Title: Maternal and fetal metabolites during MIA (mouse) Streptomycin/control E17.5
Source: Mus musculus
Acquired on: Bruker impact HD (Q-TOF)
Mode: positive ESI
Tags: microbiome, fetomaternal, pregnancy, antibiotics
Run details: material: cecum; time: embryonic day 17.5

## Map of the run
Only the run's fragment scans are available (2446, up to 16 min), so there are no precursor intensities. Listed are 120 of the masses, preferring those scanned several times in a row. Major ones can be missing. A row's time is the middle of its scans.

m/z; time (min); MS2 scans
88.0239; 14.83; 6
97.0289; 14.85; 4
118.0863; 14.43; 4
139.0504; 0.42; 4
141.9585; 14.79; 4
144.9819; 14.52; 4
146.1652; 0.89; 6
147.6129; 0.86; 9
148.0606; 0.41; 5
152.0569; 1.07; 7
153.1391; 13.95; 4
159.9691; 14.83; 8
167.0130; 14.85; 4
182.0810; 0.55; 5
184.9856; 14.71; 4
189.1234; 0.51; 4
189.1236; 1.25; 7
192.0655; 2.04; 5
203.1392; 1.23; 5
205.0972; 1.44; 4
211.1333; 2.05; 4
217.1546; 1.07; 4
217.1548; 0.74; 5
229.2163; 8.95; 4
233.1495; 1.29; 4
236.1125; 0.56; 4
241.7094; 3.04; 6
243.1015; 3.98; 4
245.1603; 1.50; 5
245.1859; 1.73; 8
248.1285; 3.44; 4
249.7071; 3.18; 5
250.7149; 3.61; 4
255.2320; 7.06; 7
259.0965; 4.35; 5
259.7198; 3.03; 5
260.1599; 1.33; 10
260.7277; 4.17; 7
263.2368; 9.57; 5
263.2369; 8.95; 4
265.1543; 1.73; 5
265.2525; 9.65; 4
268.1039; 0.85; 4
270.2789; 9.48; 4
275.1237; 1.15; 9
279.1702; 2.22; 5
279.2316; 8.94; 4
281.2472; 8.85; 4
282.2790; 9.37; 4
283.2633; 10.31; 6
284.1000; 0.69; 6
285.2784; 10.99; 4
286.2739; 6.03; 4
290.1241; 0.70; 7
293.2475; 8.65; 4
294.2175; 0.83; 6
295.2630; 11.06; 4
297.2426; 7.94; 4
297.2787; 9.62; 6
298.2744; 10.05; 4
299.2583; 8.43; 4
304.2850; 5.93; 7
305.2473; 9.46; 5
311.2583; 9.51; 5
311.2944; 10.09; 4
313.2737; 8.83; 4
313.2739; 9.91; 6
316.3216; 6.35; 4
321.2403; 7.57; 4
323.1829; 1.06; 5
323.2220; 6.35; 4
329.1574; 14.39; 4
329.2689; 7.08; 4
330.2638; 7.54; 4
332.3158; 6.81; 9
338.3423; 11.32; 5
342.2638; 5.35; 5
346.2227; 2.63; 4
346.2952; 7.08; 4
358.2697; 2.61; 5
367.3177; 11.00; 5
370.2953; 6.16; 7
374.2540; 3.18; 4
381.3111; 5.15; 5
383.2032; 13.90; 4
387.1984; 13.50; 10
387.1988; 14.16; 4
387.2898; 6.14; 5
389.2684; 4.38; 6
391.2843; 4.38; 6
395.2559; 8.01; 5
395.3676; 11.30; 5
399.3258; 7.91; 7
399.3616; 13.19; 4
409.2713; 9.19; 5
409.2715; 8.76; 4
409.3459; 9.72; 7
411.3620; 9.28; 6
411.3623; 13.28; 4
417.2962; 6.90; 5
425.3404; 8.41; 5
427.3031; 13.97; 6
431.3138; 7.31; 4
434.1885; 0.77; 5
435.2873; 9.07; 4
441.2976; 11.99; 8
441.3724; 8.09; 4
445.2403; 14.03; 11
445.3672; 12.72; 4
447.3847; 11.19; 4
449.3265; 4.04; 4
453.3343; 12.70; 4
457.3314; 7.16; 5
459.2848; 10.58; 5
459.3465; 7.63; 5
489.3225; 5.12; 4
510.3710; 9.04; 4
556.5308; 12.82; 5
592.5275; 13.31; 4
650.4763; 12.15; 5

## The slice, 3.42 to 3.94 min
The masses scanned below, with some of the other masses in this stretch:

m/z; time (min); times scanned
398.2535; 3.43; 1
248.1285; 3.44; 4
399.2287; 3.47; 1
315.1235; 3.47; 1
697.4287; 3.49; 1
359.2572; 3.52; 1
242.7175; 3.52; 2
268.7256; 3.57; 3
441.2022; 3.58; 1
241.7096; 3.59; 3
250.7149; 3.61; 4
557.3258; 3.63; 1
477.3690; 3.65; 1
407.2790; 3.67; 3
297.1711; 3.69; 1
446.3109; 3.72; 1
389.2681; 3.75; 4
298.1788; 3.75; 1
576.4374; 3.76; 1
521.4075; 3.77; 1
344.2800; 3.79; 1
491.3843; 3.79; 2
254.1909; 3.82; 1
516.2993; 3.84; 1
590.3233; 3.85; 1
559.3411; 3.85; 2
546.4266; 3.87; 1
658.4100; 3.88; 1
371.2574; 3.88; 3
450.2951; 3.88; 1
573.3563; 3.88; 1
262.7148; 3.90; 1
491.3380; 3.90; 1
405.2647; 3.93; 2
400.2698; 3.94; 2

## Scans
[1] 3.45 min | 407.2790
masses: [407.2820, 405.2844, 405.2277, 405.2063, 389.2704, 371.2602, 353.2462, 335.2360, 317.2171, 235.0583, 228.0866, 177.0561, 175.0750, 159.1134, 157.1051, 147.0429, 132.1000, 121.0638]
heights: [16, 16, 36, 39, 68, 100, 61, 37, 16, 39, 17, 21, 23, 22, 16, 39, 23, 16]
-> Ion C24H39O5+, likely [M+H]+ of C24H38O5; structure open.

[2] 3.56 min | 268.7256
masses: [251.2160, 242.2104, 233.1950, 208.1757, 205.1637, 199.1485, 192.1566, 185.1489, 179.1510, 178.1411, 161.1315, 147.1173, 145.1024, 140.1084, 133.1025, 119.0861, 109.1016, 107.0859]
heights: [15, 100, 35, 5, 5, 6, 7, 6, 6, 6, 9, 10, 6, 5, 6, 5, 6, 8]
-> Unassigned.

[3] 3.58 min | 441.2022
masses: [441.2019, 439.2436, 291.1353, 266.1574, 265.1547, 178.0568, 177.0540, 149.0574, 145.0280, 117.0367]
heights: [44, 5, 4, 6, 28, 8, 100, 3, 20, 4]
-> Diferuloyl putrescine, COc1cc(C=CC(=O)NCCCCNC(=O)C=Cc2ccc(O)c(OC)c2)ccc1O; C24H28N2O6, [M+H]+. No standard was run. (p = 0.91).
Peak assignments: 441.2019: precursor; 265.1547: C14H21N2O3+ (piece *NCCCCNC(=O)C=Cc1ccc(O)c(OC)c1); 177.0540: C10H9O3+ feruloyl acylium; 145.0280: C9H5O2+
Structure candidates for C24H28N2O6 [M+H]+, most likely first: Diferuloyl putrescine, COc1cc(C=CC(=O)NCCCCNC(=O)C=Cc2ccc(O)c(OC)c2)ccc1O: 91%; something else: 9%

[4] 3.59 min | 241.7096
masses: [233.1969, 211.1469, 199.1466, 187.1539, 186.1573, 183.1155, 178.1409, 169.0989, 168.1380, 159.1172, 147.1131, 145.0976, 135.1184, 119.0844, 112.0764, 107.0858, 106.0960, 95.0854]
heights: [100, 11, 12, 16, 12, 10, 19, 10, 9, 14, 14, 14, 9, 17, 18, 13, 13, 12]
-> Unassigned.

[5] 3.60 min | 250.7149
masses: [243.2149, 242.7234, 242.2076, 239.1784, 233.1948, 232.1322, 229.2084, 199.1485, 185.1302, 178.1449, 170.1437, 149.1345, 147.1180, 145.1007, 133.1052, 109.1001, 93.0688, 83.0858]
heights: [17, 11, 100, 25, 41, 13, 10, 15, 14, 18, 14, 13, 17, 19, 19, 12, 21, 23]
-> Unassigned.

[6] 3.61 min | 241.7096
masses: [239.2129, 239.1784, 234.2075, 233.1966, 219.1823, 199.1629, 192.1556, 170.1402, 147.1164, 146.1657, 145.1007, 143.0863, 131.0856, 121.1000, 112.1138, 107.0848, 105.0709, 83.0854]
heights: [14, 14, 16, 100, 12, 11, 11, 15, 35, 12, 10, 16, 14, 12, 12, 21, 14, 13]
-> No confident match or formula.

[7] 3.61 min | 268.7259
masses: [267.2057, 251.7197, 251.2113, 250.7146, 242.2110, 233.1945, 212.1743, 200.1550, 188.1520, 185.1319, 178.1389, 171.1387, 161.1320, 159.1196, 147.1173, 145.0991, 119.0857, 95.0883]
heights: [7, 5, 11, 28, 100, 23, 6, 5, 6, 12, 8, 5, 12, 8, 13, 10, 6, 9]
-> Losses from the precursor: H2O to 250.7146.

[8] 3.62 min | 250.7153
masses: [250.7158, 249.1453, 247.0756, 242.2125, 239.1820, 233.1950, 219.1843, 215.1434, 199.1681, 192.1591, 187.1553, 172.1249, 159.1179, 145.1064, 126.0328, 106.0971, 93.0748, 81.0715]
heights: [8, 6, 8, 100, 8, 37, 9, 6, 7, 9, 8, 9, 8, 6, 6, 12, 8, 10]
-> No annotation.

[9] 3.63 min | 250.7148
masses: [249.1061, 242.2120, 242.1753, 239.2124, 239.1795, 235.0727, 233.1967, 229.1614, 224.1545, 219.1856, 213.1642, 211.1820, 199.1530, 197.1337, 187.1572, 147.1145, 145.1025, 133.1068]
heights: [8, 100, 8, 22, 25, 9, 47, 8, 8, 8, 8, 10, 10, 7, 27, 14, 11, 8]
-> No confident match or formula.

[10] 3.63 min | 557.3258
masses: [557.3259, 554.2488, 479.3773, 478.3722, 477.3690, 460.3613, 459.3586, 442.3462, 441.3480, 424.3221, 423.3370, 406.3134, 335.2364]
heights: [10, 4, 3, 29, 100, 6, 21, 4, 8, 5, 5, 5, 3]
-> Ion formula probably C28H49N2O7S+. (p = 0.66).
Peak assignments: 557.3259: precursor; 477.3690: C28H49N2O4+ loss of SO3; 459.3586: C28H47N2O3+ loss of H2O4S; 406.3134: C25H44NOS+

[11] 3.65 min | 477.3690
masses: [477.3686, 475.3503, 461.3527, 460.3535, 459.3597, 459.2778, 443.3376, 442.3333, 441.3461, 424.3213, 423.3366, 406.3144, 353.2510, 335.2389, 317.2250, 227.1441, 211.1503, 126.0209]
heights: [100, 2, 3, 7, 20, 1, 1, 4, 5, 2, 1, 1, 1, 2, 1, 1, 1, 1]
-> Ion C28H49N2O4+, likely [M+H]+ of C28H48N2O4; structure open. (p = 0.92). Likely class: Steroids and steroid derivatives.
Peak assignments: 477.3686: precursor; 459.3597: C28H47N2O3+ loss of H2O; 442.3333: C28H44NO3+ loss of H2O + NH3; 441.3461: C28H45N2O2+ loss of 2 H2O; 424.3213: C28H42NO2+ loss of 2 H2O + NH3; 423.3366: C28H43N2O+ loss of 3 H2O; 227.1441: C16H19O+
Structure candidates for C28H48N2O4 [M+H]+, most likely first: CC(CCC(=O)NCCCCN)C1CCC2C3C(=O)CC4CC(O)CCC4(C)C3CC(O)C12C (in silico): 14%; something else: 86%

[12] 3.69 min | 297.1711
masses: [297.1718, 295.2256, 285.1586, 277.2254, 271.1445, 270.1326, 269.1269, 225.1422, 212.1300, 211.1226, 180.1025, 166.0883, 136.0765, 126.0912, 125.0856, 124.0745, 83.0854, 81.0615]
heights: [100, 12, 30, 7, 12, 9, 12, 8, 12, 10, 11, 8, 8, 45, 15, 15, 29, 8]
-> Small ions: 126.0912 C7H12NO+, 83.0854 C6H11+.

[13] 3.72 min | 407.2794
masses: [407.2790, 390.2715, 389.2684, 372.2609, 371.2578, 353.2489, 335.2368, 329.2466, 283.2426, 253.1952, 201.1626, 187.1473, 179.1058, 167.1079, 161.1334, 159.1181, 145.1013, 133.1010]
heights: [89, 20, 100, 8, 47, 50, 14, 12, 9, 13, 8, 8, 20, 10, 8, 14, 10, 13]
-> [M+H]+ of C24H38O5; probably 3-alpha-7-beta-12-keto, CC(CCC(=O)O)C1CCC2C3C(O)CC4CC(O)CCC4(C)C3CC(=O)C12C or a near isomer. (p = 0.72).
Peak assignments: 407.2790: precursor; 389.2684: C24H37O4+ loss of H2O; 371.2578: C24H35O3+ loss of 2 H2O; 353.2489: C24H33O2+ loss of 3 H2O; 335.2368: C24H31O+; 329.2466: C22H33O2+ loss of C2H6O3; 283.2426: C21H31+; 187.1473: C14H19+; 179.1058: C11H15O2+; 161.1334: C12H17+; 145.1013: C11H13+; 133.1010: C10H13+
Structure candidates for C24H38O5 [M+H]+, most likely first: 3-alpha-7-beta-12-keto, CC(CCC(=O)O)C1CCC2C3C(O)CC4CC(O)CCC4(C)C3CC(=O)C12C: 12%; CC(CCC(=O)O)C1CCC2C3C(=O)CC4CC(O)CCC4(C)C3C(O)CC12C: 9%; 3alpha,12beta-Dihydroxy-11-oxo-5beta-cholan-24-oic Acid, CC(CCC(=O)O)C1CCC2C3CCC4CC(O)CCC4(C)C3C(=O)C(O)C12C: 8%; CC(CCC(=O)O)C1CC(=O)C2C3CCC4CC(O)CCC4(C)C3CC(O)C12C: 3%; something else: 68%

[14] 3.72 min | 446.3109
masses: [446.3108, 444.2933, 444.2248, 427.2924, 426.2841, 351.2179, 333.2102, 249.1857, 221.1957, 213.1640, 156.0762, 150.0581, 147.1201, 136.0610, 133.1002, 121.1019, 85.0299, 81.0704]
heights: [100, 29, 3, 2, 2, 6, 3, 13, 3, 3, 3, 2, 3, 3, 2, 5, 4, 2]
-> Small ions: 156.0762 C6H10N3O2+, 81.0704 C6H9+.

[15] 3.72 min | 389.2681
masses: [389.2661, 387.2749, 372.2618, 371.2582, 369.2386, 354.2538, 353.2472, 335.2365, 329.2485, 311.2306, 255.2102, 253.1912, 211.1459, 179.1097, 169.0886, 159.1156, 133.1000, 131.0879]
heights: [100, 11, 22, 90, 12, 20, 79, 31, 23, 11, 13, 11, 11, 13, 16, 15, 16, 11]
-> Comes out with scan 13, and the two masses fit one molecule, C24H38O5, as [M+H]+ there and [M+H-H2O]+ here. From this scan alone: Losses from the precursor: H2O to 371.2582, 2 H2O to 353.2472, 3 H2O to 335.2365, C2H4O2 to 329.2485. Formula candidates: C24H37O4+ 0.90. If C24H37O4+: fragment formulas: 371.2582 C24H35O3+, 353.2472 C24H33O2+, 335.2365 C24H31O+, 329.2485 C22H33O2+, 255.2102 C19H27+.

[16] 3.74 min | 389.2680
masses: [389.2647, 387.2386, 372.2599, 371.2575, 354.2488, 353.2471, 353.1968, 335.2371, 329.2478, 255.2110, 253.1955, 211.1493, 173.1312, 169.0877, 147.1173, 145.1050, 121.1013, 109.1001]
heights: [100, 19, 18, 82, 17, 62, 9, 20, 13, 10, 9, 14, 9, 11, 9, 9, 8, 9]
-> Elutes with scan 13, and the two masses fit one molecule, C24H38O5, as [M+H]+ there and [M+H-H2O]+ here. From this scan alone: Losses from the precursor: H2O to 371.2575, 2 H2O to 353.2471, 3 H2O to 335.2371, C2H4O2 to 329.2478. Formula candidates: C24H37O4+ 0.94. If C24H37O4+: assigned ions: 371.2575 C24H35O3+, 353.2471 C24H33O2+, 335.2371 C24H31O+, 329.2478 C22H33O2+, 255.2110 C19H27+, 253.1955 C19H25+, 147.1173 C11H15+, 121.1013 C9H13+. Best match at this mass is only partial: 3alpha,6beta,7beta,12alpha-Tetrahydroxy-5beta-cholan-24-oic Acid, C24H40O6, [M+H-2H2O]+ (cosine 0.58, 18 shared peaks).

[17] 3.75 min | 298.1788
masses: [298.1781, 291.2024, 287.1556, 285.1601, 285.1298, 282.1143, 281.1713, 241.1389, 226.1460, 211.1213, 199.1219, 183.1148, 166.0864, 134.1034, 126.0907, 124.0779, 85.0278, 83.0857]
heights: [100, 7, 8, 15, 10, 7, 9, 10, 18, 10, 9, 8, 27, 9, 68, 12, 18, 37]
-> Small ions: 83.0857 C6H11+.

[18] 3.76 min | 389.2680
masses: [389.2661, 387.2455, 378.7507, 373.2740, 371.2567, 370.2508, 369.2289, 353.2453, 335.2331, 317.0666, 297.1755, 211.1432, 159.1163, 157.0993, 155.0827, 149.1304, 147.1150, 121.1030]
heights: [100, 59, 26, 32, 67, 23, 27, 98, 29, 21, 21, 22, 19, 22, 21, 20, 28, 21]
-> Elutes with scan 13, and together they fit one molecule, C24H38O5, as [M+H]+ there and [M+H-H2O]+ here. From this scan alone: Losses from the precursor: H2O to 371.2567. Small ions: 159.1163 C12H15+.

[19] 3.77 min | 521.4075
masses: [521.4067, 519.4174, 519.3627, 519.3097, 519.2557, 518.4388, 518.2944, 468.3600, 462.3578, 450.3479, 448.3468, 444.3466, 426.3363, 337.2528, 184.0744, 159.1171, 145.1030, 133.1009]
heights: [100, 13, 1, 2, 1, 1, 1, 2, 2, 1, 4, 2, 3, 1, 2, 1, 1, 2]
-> Small ions: 159.1171 C12H15+, 133.1009 C10H13+.

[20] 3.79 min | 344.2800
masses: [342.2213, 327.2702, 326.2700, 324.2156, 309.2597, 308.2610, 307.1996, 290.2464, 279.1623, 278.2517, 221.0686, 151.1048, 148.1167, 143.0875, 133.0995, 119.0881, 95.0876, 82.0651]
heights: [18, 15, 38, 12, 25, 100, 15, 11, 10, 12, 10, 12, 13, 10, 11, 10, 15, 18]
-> Ion formula probably C19H38NO4+.

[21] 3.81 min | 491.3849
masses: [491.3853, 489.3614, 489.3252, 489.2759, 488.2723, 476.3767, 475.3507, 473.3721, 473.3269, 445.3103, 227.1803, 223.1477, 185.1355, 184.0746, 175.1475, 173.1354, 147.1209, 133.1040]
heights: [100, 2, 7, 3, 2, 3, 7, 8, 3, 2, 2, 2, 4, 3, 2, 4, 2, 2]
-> No annotation.

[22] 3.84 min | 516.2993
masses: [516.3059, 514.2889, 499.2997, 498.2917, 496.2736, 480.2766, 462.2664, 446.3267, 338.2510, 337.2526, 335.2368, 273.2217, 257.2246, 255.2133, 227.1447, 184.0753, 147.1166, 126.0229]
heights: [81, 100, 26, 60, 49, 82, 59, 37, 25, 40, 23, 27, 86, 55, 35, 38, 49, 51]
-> Small ions: 147.1166 C11H15+.

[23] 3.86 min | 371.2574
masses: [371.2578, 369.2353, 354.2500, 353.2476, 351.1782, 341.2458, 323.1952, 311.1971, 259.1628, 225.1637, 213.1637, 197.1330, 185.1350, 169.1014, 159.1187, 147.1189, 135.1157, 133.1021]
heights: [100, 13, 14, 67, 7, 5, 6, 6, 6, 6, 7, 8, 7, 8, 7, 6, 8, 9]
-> The ion is C24H35O3+. (p = 0.96).
Peak assignments: 371.2578: precursor; 353.2476: C24H33O2+ loss of H2O; 225.1637: C17H21+; 213.1637: C16H21+; 197.1330: C15H17+; 169.1014: C13H13+; 133.1021: C10H13+

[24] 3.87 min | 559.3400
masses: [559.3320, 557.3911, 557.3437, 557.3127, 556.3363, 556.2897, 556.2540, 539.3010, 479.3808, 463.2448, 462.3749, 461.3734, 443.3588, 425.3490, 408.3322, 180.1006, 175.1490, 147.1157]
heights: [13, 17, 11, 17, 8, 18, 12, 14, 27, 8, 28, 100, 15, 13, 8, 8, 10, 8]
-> Ion formula probably C28H51N2O7S+. A better scan would help confirm this.

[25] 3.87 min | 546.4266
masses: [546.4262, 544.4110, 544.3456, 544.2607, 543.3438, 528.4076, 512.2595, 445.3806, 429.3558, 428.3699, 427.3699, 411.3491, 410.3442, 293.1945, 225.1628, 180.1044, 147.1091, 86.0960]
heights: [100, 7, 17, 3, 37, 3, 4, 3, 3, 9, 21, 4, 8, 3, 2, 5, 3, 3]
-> Small ions: 86.0960 C5H12N+.

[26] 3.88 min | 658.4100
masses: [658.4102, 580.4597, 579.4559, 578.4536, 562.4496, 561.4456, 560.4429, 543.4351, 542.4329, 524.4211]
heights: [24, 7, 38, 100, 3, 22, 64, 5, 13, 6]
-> Ion formula probably C33H60N3O8S+. (p = 0.61).
Peak assignments: 658.4102: precursor; 578.4536: C33H60N3O5+ loss of SO3; 560.4429: C33H58N3O4+ loss of H2O4S
Structure candidates for C33H59N3O8S [M+H]+, most likely first: CC(=O)NCCCCNCCCNC(=O)CCC(C)C1CCC2C3C(O)CC4CC(OS(=O)(=O)O)CCC4(C)C3CC(O)C12C (in silico): 8%; CC(=O)NCCCNCCCCNC(=O)CCC(C)C1CCC2C3C(O)CC4CC(OS(=O)(=O)O)CCC4(C)C3CC(O)C12C (in silico): 4%; CC(=O)NCCCCNCCCNC(=O)CCC(C)C1CCC2C3C(OS(=O)(=O)O)CC4CC(O)CCC4(C)C3CC(O)C12C (in silico): 3%; something else: 85%

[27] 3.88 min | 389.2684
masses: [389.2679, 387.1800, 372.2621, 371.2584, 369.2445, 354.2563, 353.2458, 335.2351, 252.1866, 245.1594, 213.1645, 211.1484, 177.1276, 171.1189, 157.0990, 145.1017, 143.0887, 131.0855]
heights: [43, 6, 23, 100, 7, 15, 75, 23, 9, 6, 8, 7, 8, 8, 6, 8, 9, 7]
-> Elutes with scan 13, and together they fit one molecule, C24H38O5, as [M+H]+ there and [M+H-H2O]+ here. That would make the ion C24H37O4+.

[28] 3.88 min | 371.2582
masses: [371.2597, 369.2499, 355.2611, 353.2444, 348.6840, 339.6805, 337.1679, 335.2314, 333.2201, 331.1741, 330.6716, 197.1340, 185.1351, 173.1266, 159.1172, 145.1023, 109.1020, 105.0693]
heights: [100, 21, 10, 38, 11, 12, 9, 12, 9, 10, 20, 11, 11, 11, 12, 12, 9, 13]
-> Ion formula probably C24H35O3+.

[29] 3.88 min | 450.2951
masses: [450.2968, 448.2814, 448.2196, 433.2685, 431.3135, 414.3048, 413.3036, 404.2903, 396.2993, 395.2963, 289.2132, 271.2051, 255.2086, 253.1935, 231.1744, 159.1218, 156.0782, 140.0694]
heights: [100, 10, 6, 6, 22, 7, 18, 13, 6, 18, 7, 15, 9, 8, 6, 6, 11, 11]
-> Losses from the precursor: NH3 to 433.2685, CH2O2 to 404.2903.

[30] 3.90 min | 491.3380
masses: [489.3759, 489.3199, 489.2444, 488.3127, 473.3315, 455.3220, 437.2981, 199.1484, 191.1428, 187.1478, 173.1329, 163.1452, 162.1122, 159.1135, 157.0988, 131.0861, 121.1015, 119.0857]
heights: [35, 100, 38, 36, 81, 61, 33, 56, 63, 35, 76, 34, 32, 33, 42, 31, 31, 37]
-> Small ions: 173.1329 C13H17+, 162.1122 C7H16NO3+, 159.1135 C7H15N2O2+, 131.0861 C10H11+, 121.1015 C9H13+, 119.0857 C9H11+.

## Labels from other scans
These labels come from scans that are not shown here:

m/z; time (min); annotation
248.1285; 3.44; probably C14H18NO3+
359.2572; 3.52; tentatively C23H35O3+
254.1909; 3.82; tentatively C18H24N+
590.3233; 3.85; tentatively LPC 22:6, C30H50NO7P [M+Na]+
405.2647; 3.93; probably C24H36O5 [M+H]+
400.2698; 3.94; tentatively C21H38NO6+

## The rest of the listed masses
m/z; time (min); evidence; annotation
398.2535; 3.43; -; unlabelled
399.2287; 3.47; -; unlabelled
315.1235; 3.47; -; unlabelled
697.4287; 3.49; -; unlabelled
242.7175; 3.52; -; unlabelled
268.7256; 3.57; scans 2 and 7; unlabelled
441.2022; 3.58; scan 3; Diferuloyl putrescine, C24H28N2O6 [M+H]+
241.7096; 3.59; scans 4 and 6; unlabelled
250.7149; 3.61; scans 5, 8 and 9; unlabelled
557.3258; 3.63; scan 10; tentatively C28H49N2O7S+
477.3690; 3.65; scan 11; probably C28H48N2O4 [M+H]+
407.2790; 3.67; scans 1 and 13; likely 3-alpha-7-beta-12-keto or an isomer, C24H38O5 [M+H]+
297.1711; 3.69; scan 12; unlabelled
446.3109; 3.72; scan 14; unlabelled
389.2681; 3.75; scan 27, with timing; probably [M+H-H2O]+ of the molecule that gives 407.2790 (likely 3-alpha-7-beta-12-keto or an isomer)
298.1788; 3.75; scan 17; unlabelled
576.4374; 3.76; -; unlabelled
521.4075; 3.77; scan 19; unlabelled
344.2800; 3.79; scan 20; tentatively C19H38NO4+
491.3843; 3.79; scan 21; unlabelled
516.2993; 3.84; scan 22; unlabelled
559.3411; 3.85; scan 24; tentatively C28H51N2O7S+
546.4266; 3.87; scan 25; unlabelled
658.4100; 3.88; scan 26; tentatively C33H60N3O8S+
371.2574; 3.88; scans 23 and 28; C24H35O3+
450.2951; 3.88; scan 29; unlabelled
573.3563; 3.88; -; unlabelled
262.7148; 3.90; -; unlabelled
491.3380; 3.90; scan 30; unlabelled

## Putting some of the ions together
- At 3.67 min, 2 masses probably come from one molecule, likely 3-alpha-7-beta-12-keto or an isomer (C24H38O5): 407.2790 [M+H]+ and 389.2681 [M+H-H2O]+.